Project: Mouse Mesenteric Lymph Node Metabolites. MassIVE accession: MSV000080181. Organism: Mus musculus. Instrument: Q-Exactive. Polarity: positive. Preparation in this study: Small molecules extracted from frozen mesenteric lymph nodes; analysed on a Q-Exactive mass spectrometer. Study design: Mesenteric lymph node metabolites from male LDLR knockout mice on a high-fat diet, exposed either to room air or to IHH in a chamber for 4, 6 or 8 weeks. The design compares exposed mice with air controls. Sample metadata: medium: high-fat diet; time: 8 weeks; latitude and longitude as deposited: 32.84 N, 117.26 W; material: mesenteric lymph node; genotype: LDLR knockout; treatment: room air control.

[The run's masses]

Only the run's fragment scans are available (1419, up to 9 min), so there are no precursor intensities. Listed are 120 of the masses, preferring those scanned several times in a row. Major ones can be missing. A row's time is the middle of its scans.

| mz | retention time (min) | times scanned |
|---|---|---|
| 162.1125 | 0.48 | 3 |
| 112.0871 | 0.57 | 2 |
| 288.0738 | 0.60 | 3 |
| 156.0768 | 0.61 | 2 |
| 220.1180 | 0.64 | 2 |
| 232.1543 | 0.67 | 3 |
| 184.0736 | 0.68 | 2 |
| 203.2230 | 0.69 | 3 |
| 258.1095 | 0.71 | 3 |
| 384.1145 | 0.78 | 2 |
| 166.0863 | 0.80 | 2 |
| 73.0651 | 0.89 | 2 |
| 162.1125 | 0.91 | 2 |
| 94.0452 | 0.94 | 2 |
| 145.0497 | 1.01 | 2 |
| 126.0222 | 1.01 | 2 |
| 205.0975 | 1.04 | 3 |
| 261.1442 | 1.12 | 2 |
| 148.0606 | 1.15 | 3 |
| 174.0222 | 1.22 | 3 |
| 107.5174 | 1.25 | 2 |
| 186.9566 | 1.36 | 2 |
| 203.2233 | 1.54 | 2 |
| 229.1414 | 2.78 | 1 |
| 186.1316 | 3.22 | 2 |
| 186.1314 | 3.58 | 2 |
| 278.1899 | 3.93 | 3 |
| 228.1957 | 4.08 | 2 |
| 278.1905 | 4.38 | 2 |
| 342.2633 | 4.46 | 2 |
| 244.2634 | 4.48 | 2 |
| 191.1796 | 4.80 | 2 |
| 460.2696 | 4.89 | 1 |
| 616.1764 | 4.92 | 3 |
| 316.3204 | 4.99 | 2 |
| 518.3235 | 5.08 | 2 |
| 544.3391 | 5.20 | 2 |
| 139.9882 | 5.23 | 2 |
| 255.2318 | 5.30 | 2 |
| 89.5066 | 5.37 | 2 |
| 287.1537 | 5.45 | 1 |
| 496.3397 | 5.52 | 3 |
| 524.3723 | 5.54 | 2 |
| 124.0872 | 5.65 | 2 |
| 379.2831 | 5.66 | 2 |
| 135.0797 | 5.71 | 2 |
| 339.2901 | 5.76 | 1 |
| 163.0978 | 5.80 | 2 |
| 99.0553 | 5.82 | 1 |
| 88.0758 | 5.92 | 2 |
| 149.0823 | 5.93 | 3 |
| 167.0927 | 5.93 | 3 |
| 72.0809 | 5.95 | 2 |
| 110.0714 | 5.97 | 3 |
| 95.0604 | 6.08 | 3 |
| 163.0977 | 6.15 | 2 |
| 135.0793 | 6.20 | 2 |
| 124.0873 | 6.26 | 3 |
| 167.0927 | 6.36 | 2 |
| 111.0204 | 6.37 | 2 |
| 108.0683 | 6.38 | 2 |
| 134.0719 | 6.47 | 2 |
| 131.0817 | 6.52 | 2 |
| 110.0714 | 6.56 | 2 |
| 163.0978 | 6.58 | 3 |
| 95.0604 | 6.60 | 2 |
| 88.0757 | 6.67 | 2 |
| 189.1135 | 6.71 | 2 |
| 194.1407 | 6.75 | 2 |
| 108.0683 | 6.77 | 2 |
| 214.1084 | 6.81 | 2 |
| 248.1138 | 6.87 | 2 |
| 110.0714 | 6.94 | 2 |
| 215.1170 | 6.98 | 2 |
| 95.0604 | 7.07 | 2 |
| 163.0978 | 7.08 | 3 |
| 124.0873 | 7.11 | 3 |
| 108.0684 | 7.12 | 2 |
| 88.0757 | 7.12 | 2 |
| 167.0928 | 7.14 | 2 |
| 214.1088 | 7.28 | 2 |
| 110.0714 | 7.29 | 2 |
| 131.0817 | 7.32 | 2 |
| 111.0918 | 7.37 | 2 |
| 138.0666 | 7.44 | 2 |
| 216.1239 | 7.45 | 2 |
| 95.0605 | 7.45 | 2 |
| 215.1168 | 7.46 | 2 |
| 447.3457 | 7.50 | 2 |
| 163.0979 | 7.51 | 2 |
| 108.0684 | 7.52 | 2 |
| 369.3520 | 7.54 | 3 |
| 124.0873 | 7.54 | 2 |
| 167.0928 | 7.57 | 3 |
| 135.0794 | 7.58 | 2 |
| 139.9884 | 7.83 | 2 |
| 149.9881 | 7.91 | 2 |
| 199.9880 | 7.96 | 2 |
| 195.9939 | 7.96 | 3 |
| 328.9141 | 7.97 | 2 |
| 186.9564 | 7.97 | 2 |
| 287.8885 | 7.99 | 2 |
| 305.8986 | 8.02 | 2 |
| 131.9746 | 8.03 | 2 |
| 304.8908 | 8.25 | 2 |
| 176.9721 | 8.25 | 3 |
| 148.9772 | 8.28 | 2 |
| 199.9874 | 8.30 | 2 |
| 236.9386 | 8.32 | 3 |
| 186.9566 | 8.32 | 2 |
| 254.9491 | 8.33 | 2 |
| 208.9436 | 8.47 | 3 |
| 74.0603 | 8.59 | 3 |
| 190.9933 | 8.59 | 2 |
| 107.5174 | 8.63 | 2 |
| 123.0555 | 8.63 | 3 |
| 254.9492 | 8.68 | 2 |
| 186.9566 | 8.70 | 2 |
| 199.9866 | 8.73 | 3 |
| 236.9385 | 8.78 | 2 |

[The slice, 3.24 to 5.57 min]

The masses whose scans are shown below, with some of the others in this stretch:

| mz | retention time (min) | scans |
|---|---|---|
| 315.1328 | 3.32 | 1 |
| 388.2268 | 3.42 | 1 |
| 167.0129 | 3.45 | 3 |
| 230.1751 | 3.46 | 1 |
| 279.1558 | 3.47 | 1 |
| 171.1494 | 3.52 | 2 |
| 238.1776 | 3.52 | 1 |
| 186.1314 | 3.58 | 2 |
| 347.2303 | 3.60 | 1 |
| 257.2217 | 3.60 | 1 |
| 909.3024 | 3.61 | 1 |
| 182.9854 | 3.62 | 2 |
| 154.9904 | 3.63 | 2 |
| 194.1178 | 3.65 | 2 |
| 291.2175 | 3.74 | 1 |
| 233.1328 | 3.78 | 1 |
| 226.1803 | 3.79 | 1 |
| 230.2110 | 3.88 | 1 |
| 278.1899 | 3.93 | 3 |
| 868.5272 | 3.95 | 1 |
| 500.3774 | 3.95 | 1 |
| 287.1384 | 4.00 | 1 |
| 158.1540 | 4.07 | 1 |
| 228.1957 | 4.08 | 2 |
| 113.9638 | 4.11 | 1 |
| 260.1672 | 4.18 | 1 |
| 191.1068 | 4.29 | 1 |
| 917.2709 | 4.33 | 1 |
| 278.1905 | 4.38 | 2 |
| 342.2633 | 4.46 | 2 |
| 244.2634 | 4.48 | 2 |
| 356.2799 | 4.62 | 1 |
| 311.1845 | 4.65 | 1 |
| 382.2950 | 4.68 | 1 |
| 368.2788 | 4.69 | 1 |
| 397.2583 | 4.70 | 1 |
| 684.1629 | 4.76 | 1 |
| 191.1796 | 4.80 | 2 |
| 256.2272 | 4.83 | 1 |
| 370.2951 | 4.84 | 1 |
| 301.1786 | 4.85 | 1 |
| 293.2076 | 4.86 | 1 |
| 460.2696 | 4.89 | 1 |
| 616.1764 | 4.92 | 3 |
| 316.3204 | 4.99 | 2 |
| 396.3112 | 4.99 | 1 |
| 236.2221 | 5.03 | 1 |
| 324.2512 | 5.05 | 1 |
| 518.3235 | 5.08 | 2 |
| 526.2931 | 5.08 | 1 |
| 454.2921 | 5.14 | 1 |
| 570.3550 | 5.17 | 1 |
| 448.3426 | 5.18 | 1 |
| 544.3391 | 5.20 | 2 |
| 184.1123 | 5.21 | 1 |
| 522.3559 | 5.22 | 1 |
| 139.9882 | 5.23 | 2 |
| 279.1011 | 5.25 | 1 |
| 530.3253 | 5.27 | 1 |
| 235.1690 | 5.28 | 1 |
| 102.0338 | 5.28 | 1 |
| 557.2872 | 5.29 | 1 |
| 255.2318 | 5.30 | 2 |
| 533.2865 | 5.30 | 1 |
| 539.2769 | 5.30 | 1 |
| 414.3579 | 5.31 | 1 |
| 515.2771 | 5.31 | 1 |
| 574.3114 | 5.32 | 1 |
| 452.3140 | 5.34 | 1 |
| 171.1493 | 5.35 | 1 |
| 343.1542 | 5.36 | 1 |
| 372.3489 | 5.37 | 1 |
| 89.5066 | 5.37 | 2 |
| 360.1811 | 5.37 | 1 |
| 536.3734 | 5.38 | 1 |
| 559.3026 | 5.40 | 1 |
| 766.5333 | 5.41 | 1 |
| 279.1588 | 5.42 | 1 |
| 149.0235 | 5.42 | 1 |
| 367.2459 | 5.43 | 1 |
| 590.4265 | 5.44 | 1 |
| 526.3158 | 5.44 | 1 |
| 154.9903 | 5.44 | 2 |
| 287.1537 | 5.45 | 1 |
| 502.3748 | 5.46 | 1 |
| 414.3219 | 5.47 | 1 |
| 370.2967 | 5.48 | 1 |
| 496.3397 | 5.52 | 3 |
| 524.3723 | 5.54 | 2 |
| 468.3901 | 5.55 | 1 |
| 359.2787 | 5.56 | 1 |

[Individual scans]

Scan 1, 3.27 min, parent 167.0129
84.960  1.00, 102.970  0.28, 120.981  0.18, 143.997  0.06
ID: Reads as inorganic or metal-containing ion.

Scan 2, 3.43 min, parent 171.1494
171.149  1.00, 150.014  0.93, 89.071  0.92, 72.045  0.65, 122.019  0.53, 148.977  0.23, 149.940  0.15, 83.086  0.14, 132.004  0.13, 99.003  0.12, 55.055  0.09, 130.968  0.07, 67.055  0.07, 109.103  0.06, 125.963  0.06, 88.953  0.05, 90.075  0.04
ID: The ion is C9H19N2O+. This scan alone may not settle the call.

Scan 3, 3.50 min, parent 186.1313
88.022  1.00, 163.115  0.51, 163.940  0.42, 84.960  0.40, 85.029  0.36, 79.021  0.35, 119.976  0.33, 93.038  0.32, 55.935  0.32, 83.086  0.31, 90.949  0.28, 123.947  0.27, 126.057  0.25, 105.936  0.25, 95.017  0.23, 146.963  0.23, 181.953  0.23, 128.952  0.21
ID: Ion formula probably C10H20NS+. Much of the strong signal is not assigned to this ion.

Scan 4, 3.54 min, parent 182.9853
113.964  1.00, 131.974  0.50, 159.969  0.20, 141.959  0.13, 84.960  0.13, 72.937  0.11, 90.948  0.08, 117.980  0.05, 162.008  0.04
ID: Reads as inorganic or metal-containing ion.

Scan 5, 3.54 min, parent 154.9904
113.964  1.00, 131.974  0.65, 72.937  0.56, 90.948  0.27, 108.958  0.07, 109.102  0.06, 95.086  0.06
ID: Reads as inorganic or metal-containing ion.

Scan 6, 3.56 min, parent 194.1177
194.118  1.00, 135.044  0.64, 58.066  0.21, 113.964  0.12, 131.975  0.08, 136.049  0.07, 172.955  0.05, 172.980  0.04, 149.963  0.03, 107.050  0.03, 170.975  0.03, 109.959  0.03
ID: Likely formula C11H15NO2 ([M+H]+, ion C11H16NO2+). This scan alone may not settle the call.
Peak assignments:
- 58.066 C3H8N+
- 107.050 C7H7O+
- 135.044 C8H7O2+
- 194.118 C11H16NO2+ precursor

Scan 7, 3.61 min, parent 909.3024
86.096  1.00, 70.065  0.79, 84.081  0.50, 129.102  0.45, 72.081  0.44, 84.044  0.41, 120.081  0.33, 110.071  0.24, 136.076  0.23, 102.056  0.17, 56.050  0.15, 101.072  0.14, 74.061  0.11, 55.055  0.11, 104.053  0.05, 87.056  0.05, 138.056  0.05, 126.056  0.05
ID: Small ions: 120.081 C8H10N+, 102.056 C4H8NO2+, 101.072 C4H9N2O+, 87.056 C3H7N2O+, 86.096 C5H12N+, 84.081 C5H10N+, 84.044 C4H6NO+, 74.061 C3H8NO+, 72.081 C4H10N+, 70.065 C4H8N+, 56.050 C3H6N+, 55.055 C4H7+. No formula scored well. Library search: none.

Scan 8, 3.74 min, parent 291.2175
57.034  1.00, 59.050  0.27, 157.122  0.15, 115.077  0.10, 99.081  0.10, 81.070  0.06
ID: [M+H]+ of C15H30O5; a weak lead is C=CCOCC(C)OCC(C)OCC(C)OCC(C)O or something close to it.
Peak assignments:
- 57.034 C3H5O+
- 59.050 C3H7O+
- 81.070 C6H9+
- 99.081 C6H11O+
- 115.077 C6H11O2+
- 157.122 C9H17O2+
Candidates for C15H30O5 [M+H]+, with the chance of each:
- C=CCOCC(C)OCC(C)OCC(C)OCC(C)O: 0.40
- 2-[2-[2-(2-prop-2-enoxypropoxy)propoxy]propoxy]propan-1-ol, C=CCOC(C)COC(C)COC(C)COC(C)CO: 0.18
- something else: 0.42

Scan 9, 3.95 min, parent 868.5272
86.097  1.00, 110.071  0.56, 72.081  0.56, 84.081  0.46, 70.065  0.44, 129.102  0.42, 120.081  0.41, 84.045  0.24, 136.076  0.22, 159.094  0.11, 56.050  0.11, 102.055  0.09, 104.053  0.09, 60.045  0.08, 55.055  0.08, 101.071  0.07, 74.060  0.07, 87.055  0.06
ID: Small ions: 120.081 C8H10N+, 102.055 C4H8NO2+, 101.071 C4H9N2O+, 87.055 C3H7N2O+, 86.097 C5H12N+, 84.081 C5H10N+, 84.045 C4H6NO+, 74.060 C3H8NO+, 72.081 C4H10N+, 70.065 C4H8N+, 60.045 C2H6NO+, 56.050 C3H6N+, 55.055 C4H7+. No formula scored well. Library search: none.

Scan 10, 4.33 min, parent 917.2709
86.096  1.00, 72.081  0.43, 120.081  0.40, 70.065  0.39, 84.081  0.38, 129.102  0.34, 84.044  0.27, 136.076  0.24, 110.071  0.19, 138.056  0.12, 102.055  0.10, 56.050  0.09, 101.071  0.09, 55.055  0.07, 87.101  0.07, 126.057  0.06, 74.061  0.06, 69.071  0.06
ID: Small ions: 120.081 C8H10N+, 102.055 C4H8NO2+, 101.071 C4H9N2O+, 86.096 C5H12N+, 84.081 C5H10N+, 84.044 C4H6NO+, 74.061 C3H8NO+, 72.081 C4H10N+, 70.065 C4H8N+, 69.071 C5H9+, 56.050 C3H6N+, 55.055 C4H7+. No formula scored well. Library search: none.

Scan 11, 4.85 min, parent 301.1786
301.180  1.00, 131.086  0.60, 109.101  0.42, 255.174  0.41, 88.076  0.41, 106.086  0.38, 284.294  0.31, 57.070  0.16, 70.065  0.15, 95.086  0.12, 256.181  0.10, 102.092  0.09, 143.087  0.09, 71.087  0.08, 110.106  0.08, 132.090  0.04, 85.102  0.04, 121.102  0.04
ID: Losses from the precursor: CH2O2 to 255.174. Small ions: 131.086 C10H11+, 121.102 C9H13+, 109.101 C8H13+, 106.086 C4H12NO2+, 102.092 C5H12NO+, 95.086 C7H11+, 88.076 C4H10NO+, 85.102 C6H13+, 71.087 C5H11+, 70.065 C4H8N+, 57.070 C4H9+. No formula scored well. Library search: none.

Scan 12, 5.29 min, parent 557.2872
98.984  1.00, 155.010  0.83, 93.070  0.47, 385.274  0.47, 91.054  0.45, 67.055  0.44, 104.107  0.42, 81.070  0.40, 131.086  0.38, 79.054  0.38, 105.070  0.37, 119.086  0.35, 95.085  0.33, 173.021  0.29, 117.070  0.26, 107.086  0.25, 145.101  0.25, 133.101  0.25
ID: Tentatively the lipid LPG 22:6 (C28H45O9P, [M+H]+).
Peak assignments:
- 67.055 C5H7+
- 79.054 C6H7+
- 81.070 C6H9+
- 91.054 C7H7+
- 93.070 C7H9+
- 95.085 C7H11+
- 98.984 H4O4P+
- 105.070 C8H9+
- 107.086 C8H11+
- 117.070 C9H9+
- 119.086 C9H11+
- 131.086 C10H11+
- 133.101 C10H13+
- 145.101 C11H13+
- 155.010 C3H8O5P+
- 173.021 C3H10O6P+

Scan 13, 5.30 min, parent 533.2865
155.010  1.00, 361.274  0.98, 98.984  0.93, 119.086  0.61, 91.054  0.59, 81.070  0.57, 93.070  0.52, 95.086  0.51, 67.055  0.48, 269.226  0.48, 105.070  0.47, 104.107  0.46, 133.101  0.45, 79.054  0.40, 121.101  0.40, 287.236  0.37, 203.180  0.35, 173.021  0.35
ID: Tentatively the lipid LPG 20:4 (C26H45O9P, [M+H]+).
Peak assignments:
- 67.055 C5H7+
- 79.054 C6H7+
- 81.070 C6H9+
- 91.054 C7H7+
- 93.070 C7H9+
- 95.086 C7H11+
- 98.984 H4O4P+
- 105.070 C8H9+
- 119.086 C9H11+
- 121.101 C9H13+
- 133.101 C10H13+
- 155.010 C3H8O5P+
- 173.021 C3H10O6P+
- 203.180 C15H23+
- 269.226 C20H29+
- 287.236 C20H31O+
- 361.274 C23H37O3+

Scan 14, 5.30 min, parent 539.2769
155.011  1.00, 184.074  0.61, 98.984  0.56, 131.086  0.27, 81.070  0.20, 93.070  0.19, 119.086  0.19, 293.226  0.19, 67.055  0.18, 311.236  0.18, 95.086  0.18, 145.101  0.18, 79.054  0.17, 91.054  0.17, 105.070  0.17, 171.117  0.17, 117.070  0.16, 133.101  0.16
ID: Elutes with scan 12, and together they fit one molecule, C28H45O9P, as [M+H]+ there and [M+H-H2O]+ here. From this scan alone: Small ions: 171.117 C13H15+, 145.101 C11H13+, 133.101 C10H13+, 131.086 C10H11+, 119.086 C9H11+, 117.070 C9H9+, 105.070 C8H9+, 95.086 C7H11+, 93.070 C7H9+, 91.054 C7H7+, 81.070 C6H9+, 79.054 C6H7+, 67.055 C5H7+. Candidate ion formulas, none certain: C28H44O8P+ 0.15. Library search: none.

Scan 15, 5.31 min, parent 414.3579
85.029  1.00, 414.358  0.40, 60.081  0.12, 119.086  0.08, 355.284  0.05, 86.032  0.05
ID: Fragments are those of a acylcarnitine. Mass fits CAR 17:0, C24H47NO4, as [M+H]+.
Peak assignments:
- 60.081 C3H10N+
- 85.029 C4H5O2+
- 119.086 C9H11+
- 355.284 C21H39O4+
- 414.358 C24H48NO4+ precursor

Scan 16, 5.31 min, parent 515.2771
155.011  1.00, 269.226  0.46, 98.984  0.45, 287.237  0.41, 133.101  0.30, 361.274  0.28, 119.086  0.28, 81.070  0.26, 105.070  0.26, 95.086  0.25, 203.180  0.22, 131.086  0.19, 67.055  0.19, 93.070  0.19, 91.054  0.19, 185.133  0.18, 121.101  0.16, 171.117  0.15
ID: Appears at about the same time as scan 13, and the two masses fit one molecule, C26H45O9P, as [M+H]+ there and [M+H-H2O]+ here. That would make the ion C26H44O8P+.
Peak assignments:
- 67.055 C5H7+
- 81.070 C6H9+
- 91.054 C7H7+
- 93.070 C7H9+
- 95.086 C7H11+
- 98.984 H4O4P+
- 105.070 C8H9+
- 119.086 C9H11+
- 121.101 C9H13+
- 131.086 C10H11+
- 133.101 C10H13+
- 155.011 C3H8O5P+
- 171.117 C13H15+
- 185.133 C14H17+
- 203.180 C15H23+
- 269.226 C20H29+
- 287.237 C20H31O+
- 361.274 C23H37O3+

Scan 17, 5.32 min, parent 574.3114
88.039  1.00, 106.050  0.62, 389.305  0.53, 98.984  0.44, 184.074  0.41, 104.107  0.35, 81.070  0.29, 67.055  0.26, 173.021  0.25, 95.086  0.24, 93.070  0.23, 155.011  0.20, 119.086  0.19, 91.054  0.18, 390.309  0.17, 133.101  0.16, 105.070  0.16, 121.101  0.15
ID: Tentatively the lipid LPS 22:4 (C28H48NO9P, [M+H]+).
Peak assignments:
- 67.055 C5H7+
- 81.070 C6H9+
- 88.039 C3H6NO2+
- 91.054 C7H7+
- 93.070 C7H9+
- 95.086 C7H11+
- 98.984 H4O4P+
- 104.107 C5H14NO+
- 105.070 C8H9+
- 106.050 C3H8NO3+
- 119.086 C9H11+
- 121.101 C9H13+
- 133.101 C10H13+
- 155.011 C3H8O5P+
- 173.021 C3H10O6P+
- 184.074 C5H15NO4P+
- 389.305 C25H41O3+

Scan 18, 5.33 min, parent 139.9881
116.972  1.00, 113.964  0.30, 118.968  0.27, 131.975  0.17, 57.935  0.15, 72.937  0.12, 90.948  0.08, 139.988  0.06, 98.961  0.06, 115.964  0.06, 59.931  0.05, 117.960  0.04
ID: Reads as inorganic or metal-containing ion.

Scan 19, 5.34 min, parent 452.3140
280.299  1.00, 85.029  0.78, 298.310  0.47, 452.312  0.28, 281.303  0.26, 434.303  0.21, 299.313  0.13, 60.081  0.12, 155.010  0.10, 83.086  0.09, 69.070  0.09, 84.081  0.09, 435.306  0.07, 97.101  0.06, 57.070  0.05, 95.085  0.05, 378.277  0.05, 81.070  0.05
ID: Comes out with scan 15, and together they fit one molecule, C24H47NO4, as [M+H]+ there and [M+K]+ here. Probably CAR 17:0, C24H47NO4, as [M+K]+. This ion alone may not settle the call.
Peak assignments:
- 57.070 C4H9+
- 60.081 C3H10N+
- 69.070 C5H9+
- 81.070 C6H9+
- 83.086 C6H11+
- 84.081 C5H10N+
- 85.029 C4H5O2+
- 95.085 C7H11+
- 97.101 C7H13+
- 155.010 C5H8KO3+
- 280.299 C19H38N+
- 298.310 C19H40NO+
- 378.277 C21H41KNO2+
- 434.303 C24H45KNO3+
- 452.312 C24H47KNO4+ precursor

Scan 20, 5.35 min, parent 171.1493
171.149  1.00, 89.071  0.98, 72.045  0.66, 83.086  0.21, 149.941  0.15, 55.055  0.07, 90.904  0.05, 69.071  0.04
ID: Likely formula C9H18N2O ([M+H]+, ion C9H19N2O+).
Peak assignments:
- 55.055 C4H7+
- 69.071 C5H9+
- 72.045 C3H6NO+
- 83.086 C6H11+
- 89.071 C3H9N2O+
- 171.149 C9H19N2O+ precursor
Candidates for C9H18N2O [M+H]+, with the chance of each:
- 3-Cyclohexyl-1,1-dimethylurea, CN(C)C(=O)NC1CCCCC1: 0.14
- something else: 0.86

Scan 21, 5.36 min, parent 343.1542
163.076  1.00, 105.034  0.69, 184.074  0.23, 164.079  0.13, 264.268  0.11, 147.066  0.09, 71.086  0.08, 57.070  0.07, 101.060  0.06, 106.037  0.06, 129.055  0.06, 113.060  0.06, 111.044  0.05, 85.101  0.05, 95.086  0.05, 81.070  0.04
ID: Likely formula C20H22O5 ([M+H]+, ion C20H23O5+). Class: Benzene and substituted derivatives.
Peak assignments:
- 57.070 C4H9+
- 71.086 C5H11+
- 81.070 C6H9+
- 85.101 C6H13+
- 95.086 C7H11+
- 101.060 C5H9O2+
- 105.034 C7H5O+
- 111.044 C6H7O2+
- 113.060 C6H9O2+
- 129.055 C6H9O3+
- 147.066 C6H11O4+
- 163.076 C10H11O2+

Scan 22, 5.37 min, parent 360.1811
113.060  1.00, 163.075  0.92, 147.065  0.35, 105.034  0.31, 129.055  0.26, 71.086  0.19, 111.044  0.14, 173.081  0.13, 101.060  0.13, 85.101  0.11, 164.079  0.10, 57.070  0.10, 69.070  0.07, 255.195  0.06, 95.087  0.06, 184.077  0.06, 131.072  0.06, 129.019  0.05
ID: Appears at about the same time as scan 21, and together they fit one molecule, C20H22O5, as [M+H]+ there and [M+NH4]+ here. Likely Di(propylene glycol) dibenzoate, CC(COCC(C)OC(=O)c1ccccc1)OC(=O)c1ccccc1 or a close isomer (C20H22O5, [M+NH4]+). Class: Benzene and substituted derivatives.
Peak assignments:
- 57.070 C4H9+
- 69.070 C5H9+
- 71.086 C5H11+
- 85.101 C6H13+
- 95.087 C7H11+
- 101.060 C5H9O2+
- 105.034 C7H5O+
- 111.044 C6H7O2+
- 113.060 C6H9O2+
- 129.019 C5H5O4+
- 129.055 C6H9O3+
- 147.065 C6H11O4+
- 163.075 C10H11O2+
- 173.081 C8H13O4+
- 184.077 C12H10NO+
Candidates for C20H22O5 [M+NH4]+, with the chance of each:
- Di(propylene glycol) dibenzoate, CC(COCC(C)OC(=O)c1ccccc1)OC(=O)c1ccccc1: 0.24
- 2-(2-benzoyloxypropoxy)propyl benzoate, CC(COC(=O)c1ccccc1)OCC(C)OC(=O)c1ccccc1: 0.13
- 2-(1-benzoyloxypropan-2-yloxy)propyl benzoate, CC(COC(=O)c1ccccc1)OC(C)COC(=O)c1ccccc1: 0.04
- 3-(3-benzoyloxypropoxy)propyl benzoate, O=C(OCCCOCCCOC(=O)c1ccccc1)c1ccccc1: 0.03
- something else: 0.56

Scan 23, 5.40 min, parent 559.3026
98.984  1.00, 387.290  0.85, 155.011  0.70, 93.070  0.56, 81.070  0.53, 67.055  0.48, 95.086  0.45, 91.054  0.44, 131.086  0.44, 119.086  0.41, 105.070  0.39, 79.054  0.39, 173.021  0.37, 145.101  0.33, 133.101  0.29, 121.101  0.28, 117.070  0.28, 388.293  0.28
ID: Tentatively the lipid LPG 22:5 (C28H47O9P, [M+H]+).
Peak assignments:
- 67.055 C5H7+
- 79.054 C6H7+
- 81.070 C6H9+
- 91.054 C7H7+
- 93.070 C7H9+
- 95.086 C7H11+
- 98.984 H4O4P+
- 105.070 C8H9+
- 117.070 C9H9+
- 119.086 C9H11+
- 121.101 C9H13+
- 131.086 C10H11+
- 133.101 C10H13+
- 145.101 C11H13+
- 155.011 C3H8O5P+
- 173.021 C3H10O6P+
- 387.290 C25H39O3+

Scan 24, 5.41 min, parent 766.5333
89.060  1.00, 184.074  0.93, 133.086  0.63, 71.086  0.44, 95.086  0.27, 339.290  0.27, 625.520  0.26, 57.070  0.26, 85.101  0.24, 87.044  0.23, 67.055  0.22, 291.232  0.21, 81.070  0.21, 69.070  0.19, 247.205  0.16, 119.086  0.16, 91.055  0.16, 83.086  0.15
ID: Small ions: 119.086 C9H11+, 95.086 C7H11+, 91.055 C7H7+, 89.060 C4H9O2+, 87.044 C4H7O2+, 85.101 C6H13+, 83.086 C6H11+, 81.070 C6H9+, 71.086 C5H11+, 69.070 C5H9+, 67.055 C5H7+, 57.070 C4H9+. No formula scored well. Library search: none.

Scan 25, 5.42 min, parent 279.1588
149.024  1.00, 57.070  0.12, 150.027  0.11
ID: [M+H]+ of C16H22O4; a weak lead is Dibutyl phthalate, CCCCOC(=O)c1ccccc1C(=O)OCCCC or something close to it. Class: Benzene and substituted derivatives.
Peak assignments:
- 57.070 C4H9+
- 149.024 C8H5O3+

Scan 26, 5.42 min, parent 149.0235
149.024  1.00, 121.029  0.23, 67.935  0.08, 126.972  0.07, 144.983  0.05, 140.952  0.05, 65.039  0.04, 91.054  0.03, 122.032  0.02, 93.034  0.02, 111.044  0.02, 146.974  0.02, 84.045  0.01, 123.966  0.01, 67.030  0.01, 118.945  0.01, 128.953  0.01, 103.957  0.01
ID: The ion is C8H5O3+. May be an in-source fragment.

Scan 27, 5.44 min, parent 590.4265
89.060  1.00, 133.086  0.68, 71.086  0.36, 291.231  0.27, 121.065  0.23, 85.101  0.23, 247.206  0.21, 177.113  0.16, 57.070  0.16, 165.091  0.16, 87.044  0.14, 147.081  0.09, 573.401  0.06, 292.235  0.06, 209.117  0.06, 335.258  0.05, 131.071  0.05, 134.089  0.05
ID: [M+NH4]+ of C31H56O9; a weak lead is CCCCCCCCCc1ccc(OCCOCCOCCOCCOCCOCCOCCOCCO)cc1 or something close to it. Class: Phenol ethers.
Peak assignments:
- 57.070 C4H9+
- 71.086 C5H11+
- 85.101 C6H13+
- 87.044 C4H7O2+
- 121.065 C8H9O+
- 131.071 C6H11O3+
- 147.081 C10H11O+
- 165.091 C10H13O2+
- 209.117 C12H17O3+
- 247.206 C17H27O+
- 291.231 C19H31O2+
- 573.401 C31H57O9+
Candidates for C31H56O9 [M+NH4]+, with the chance of each:
- CCCCCCCCCc1ccc(OCCOCCOCCOCCOCCOCCOCCOCCO)cc1: 0.42
- CCCCCCC(C)(C)c1ccc(OCCOCCOCCOCCOCCOCCOCCOCCO)cc1: 0.07
- CCC(C)CCC(CC)c1ccc(OCCOCCOCCOCCOCCOCCOCCOCCO)cc1: 0.03
- something else: 0.48

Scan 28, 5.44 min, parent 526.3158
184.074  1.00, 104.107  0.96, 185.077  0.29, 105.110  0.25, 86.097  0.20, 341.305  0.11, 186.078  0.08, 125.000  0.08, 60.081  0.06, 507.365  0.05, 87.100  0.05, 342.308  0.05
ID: Tentatively the lipid PC 16:0;O (C24H48NO9P, [M+H]+).
Peak assignments:
- 60.081 C3H10N+
- 86.097 C5H12N+
- 104.107 C5H14NO+
- 125.000 C2H6O4P+
- 184.074 C5H15NO4P+
- 341.305 C21H41O3+

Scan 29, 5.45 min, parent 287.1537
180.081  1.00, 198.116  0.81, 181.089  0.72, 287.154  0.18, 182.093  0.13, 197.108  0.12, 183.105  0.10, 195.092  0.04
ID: Ion formula probably C20H19N2+. This scan alone may not settle the call.
Peak assignments:
- 180.081 C13H10N+
- 195.092 C13H11N2+
- 197.108 C13H13N2+
- 287.154 C20H19N2+ precursor

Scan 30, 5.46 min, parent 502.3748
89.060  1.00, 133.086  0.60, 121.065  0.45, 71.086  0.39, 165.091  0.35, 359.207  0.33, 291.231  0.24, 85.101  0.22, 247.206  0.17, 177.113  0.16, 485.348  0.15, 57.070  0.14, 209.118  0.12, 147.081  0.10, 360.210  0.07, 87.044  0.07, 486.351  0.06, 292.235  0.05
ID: Likely formula C27H48O7 ([M+NH4]+, ion C27H52NO7+). Class: Benzene and substituted derivatives.
Peak assignments:
- 57.070 C4H9+
- 71.086 C5H11+
- 85.101 C6H13+
- 87.044 C4H7O2+
- 121.065 C8H9O+
- 147.081 C10H11O+
- 165.091 C10H13O2+
- 209.118 C12H17O3+
- 247.206 C17H27O+
- 359.207 C18H31O7+
- 485.348 C27H49O7+
Candidates for C27H48O7 [M+NH4]+, with the chance of each:
- CCCCCCC(C)(C)c1ccc(OCCOCCOCCOCCOCCOCCO)cc1: 0.21
- CCCCCCCCCc1ccc(OCCOCCOCCOCCOCCOCCO)cc1: 0.14
- something else: 0.65

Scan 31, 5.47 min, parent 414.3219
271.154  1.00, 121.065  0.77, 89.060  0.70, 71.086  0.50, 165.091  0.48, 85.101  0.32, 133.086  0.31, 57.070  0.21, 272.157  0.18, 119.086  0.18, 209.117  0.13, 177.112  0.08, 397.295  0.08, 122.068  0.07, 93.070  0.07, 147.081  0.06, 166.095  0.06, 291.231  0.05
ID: [M+NH4]+ of C23H40O5; a weak lead is nonoxynol 4, CCCCCCCCCc1ccc(OCCOCCOCCOCCO)cc1 or something close to it.
Peak assignments:
- 57.070 C4H9+
- 71.086 C5H11+
- 85.101 C6H13+
- 93.070 C7H9+
- 119.086 C9H11+
- 121.065 C8H9O+
- 147.081 C10H11O+
- 165.091 C10H13O2+
- 209.117 C12H17O3+
- 271.154 C14H23O5+
- 397.295 C23H41O5+

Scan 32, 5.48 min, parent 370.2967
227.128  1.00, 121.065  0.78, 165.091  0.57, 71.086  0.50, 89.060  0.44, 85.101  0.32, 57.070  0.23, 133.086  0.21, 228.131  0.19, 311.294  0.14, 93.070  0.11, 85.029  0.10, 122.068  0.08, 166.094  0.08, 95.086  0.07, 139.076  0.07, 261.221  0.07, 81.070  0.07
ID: Likely formula C21H36O4 ([M+NH4]+, ion C21H40NO4+). This scan alone may not settle the call.
Peak assignments:
- 57.070 C4H9+
- 71.086 C5H11+
- 81.070 C6H9+
- 85.029 C4H5O2+
- 85.101 C6H13+
- 93.070 C7H9+
- 95.086 C7H11+
- 121.065 C8H9O+
- 139.076 C8H11O2+
- 165.091 C10H13O2+
- 227.128 C12H19O4+
- 261.221 C18H29O+
- 311.294 C20H39O2+

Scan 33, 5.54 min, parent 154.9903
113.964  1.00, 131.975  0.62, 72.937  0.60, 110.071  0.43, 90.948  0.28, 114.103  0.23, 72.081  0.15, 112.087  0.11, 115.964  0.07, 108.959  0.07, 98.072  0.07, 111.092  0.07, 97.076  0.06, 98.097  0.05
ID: Likely iron adduct ion: FeC4H7N2O+.

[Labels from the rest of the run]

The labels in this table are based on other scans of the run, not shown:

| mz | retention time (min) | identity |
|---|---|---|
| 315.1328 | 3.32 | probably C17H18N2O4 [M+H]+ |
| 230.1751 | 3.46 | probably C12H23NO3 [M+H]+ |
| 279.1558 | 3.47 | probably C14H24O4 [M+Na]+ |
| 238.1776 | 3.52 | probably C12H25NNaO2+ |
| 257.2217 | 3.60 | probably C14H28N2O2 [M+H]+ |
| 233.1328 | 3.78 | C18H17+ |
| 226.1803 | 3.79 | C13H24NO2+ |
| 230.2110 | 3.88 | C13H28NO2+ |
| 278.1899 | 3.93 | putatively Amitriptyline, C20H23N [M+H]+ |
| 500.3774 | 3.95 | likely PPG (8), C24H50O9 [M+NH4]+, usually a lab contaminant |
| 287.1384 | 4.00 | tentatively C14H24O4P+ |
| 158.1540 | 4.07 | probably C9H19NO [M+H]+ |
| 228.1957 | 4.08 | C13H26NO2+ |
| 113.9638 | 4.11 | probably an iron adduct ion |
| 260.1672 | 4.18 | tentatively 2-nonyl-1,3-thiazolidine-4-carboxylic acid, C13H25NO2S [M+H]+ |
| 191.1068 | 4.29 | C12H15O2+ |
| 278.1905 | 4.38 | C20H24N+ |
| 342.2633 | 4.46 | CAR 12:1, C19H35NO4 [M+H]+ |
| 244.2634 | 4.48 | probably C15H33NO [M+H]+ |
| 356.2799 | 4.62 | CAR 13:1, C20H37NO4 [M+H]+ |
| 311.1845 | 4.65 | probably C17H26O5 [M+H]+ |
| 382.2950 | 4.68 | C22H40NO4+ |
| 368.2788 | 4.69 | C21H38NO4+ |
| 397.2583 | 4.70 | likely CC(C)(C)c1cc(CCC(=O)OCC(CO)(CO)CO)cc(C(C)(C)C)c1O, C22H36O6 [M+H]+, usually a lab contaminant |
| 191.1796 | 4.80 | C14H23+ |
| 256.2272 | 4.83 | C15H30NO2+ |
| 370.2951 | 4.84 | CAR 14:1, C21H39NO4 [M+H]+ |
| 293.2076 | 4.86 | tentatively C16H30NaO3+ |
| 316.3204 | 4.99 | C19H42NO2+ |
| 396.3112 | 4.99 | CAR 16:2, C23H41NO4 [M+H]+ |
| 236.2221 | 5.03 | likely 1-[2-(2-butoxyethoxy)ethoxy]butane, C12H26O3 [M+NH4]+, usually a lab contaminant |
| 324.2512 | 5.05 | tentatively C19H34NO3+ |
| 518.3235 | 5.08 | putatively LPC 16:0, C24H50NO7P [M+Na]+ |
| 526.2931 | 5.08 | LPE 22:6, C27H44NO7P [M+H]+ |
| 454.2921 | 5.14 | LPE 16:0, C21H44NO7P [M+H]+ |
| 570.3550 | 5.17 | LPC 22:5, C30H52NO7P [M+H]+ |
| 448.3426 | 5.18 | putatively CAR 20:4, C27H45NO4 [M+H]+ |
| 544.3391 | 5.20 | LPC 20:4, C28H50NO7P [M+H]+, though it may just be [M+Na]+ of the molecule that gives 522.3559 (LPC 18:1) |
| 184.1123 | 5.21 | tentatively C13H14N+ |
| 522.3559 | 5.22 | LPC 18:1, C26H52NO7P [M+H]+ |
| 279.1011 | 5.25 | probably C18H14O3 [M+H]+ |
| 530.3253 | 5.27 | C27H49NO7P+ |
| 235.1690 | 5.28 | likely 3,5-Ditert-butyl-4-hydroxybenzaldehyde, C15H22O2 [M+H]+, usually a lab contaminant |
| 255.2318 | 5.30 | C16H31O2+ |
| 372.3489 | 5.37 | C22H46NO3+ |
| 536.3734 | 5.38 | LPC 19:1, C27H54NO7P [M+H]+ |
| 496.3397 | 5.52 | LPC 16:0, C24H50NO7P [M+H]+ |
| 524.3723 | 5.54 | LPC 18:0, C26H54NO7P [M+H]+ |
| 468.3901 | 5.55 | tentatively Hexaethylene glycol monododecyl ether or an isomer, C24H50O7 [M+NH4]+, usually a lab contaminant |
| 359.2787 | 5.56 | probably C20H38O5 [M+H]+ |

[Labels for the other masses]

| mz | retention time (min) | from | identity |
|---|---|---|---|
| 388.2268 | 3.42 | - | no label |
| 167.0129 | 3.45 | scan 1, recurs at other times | probably an inorganic or metal-containing ion (perhaps background, or a peak's tail) |
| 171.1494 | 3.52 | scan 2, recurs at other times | probably C9H19N2O+ (perhaps background, or a peak's tail) |
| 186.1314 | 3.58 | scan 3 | tentatively C10H20NS+ (the spectrum may be mixed) |
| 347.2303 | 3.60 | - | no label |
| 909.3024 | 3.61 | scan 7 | no label |
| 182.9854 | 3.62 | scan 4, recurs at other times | probably an inorganic or metal-containing ion (perhaps background, or a peak's tail) |
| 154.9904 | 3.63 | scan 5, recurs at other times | probably an inorganic or metal-containing ion (perhaps background, or a peak's tail) |
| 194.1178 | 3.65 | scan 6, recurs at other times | probably C11H15NO2 [M+H]+ (perhaps background, or a peak's tail) |
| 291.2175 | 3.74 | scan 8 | tentatively C=CCOCC(C)OCC(C)OCC(C)OCC(C)O or an isomer, C15H30O5 [M+H]+, usually a lab contaminant |
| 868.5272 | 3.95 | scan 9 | no label |
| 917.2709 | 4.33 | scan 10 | no label |
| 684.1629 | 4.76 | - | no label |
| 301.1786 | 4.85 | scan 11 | no label |
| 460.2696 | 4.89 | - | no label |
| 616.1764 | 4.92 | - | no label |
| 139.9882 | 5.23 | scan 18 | probably an inorganic or metal-containing ion |
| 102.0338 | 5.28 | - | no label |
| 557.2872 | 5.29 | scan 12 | tentatively LPG 22:6, C28H45O9P [M+H]+ |
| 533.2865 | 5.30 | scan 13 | tentatively LPG 20:4, C26H45O9P [M+H]+ |
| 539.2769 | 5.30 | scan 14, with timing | probably [M+H-H2O]+ of the molecule that gives 557.2872 (tentatively LPG 22:6) |
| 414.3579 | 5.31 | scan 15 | CAR 17:0, C24H47NO4 [M+H]+ |
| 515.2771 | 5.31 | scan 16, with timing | probably [M+H-H2O]+ of the molecule that gives 533.2865 (tentatively LPG 20:4) |
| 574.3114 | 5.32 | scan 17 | tentatively LPS 22:4, C28H48NO9P [M+H]+ |
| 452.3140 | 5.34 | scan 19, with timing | probably [M+K]+ of the molecule that gives 414.3579 (CAR 17:0) |
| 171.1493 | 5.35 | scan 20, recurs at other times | probably C9H18N2O [M+H]+ (perhaps background, or a peak's tail) |
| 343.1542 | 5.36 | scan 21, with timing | probably [M+H]+ of the molecule that gives 360.1811 (likely Di(propylene glycol) dibenzoate or an isomer), usually a lab contaminant |
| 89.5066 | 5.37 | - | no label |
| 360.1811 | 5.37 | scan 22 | likely Di(propylene glycol) dibenzoate or an isomer, C20H22O5 [M+NH4]+, usually a lab contaminant |
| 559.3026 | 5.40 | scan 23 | tentatively LPG 22:5, C28H47O9P [M+H]+ |
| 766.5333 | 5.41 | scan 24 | no label |
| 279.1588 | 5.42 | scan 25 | tentatively Dibutyl phthalate or an isomer, C16H22O4 [M+H]+, usually a lab contaminant |
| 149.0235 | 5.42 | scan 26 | probably C8H5O3+ |
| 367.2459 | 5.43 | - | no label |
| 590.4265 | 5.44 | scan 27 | tentatively CCCCCCCCCc1ccc(OCCOCCOCCOCCOCCOCCOCCOCCO)cc1 or an isomer, C31H56O9 [M+NH4]+, usually a lab contaminant |
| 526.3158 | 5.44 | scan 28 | tentatively PC 16:0;O, C24H48NO9P [M+H]+ |
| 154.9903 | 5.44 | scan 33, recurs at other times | probably an iron adduct ion (perhaps background, or a peak's tail) |
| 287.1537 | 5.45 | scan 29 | tentatively C20H19N2+ |
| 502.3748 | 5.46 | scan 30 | probably C27H48O7 [M+NH4]+ |
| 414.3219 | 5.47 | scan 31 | tentatively nonoxynol 4 or an isomer, C23H40O5 [M+NH4]+, usually a lab contaminant |
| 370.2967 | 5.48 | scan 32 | probably C21H36O4 [M+NH4]+ |

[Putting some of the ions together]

- At 5.29 min, 2 masses probably come from one molecule, tentatively LPG 22:6 (C28H45O9P): 557.2872 [M+H]+ and 539.2769 [M+H-H2O]+.
- At 5.30 min, 2 masses probably come from one molecule, tentatively LPG 20:4 (C26H45O9P): 533.2865 [M+H]+ and 515.2771 [M+H-H2O]+.
- At 5.31 min, 2 masses probably come from one molecule, CAR 17:0 (C24H47NO4): 414.3579 [M+H]+ and 452.3140 [M+K]+.
- At 5.37 min, 2 masses probably come from one molecule, likely Di(propylene glycol) dibenzoate or an isomer (C20H22O5), usually a lab contaminant: 360.1811 [M+NH4]+ and 343.1542 [M+H]+.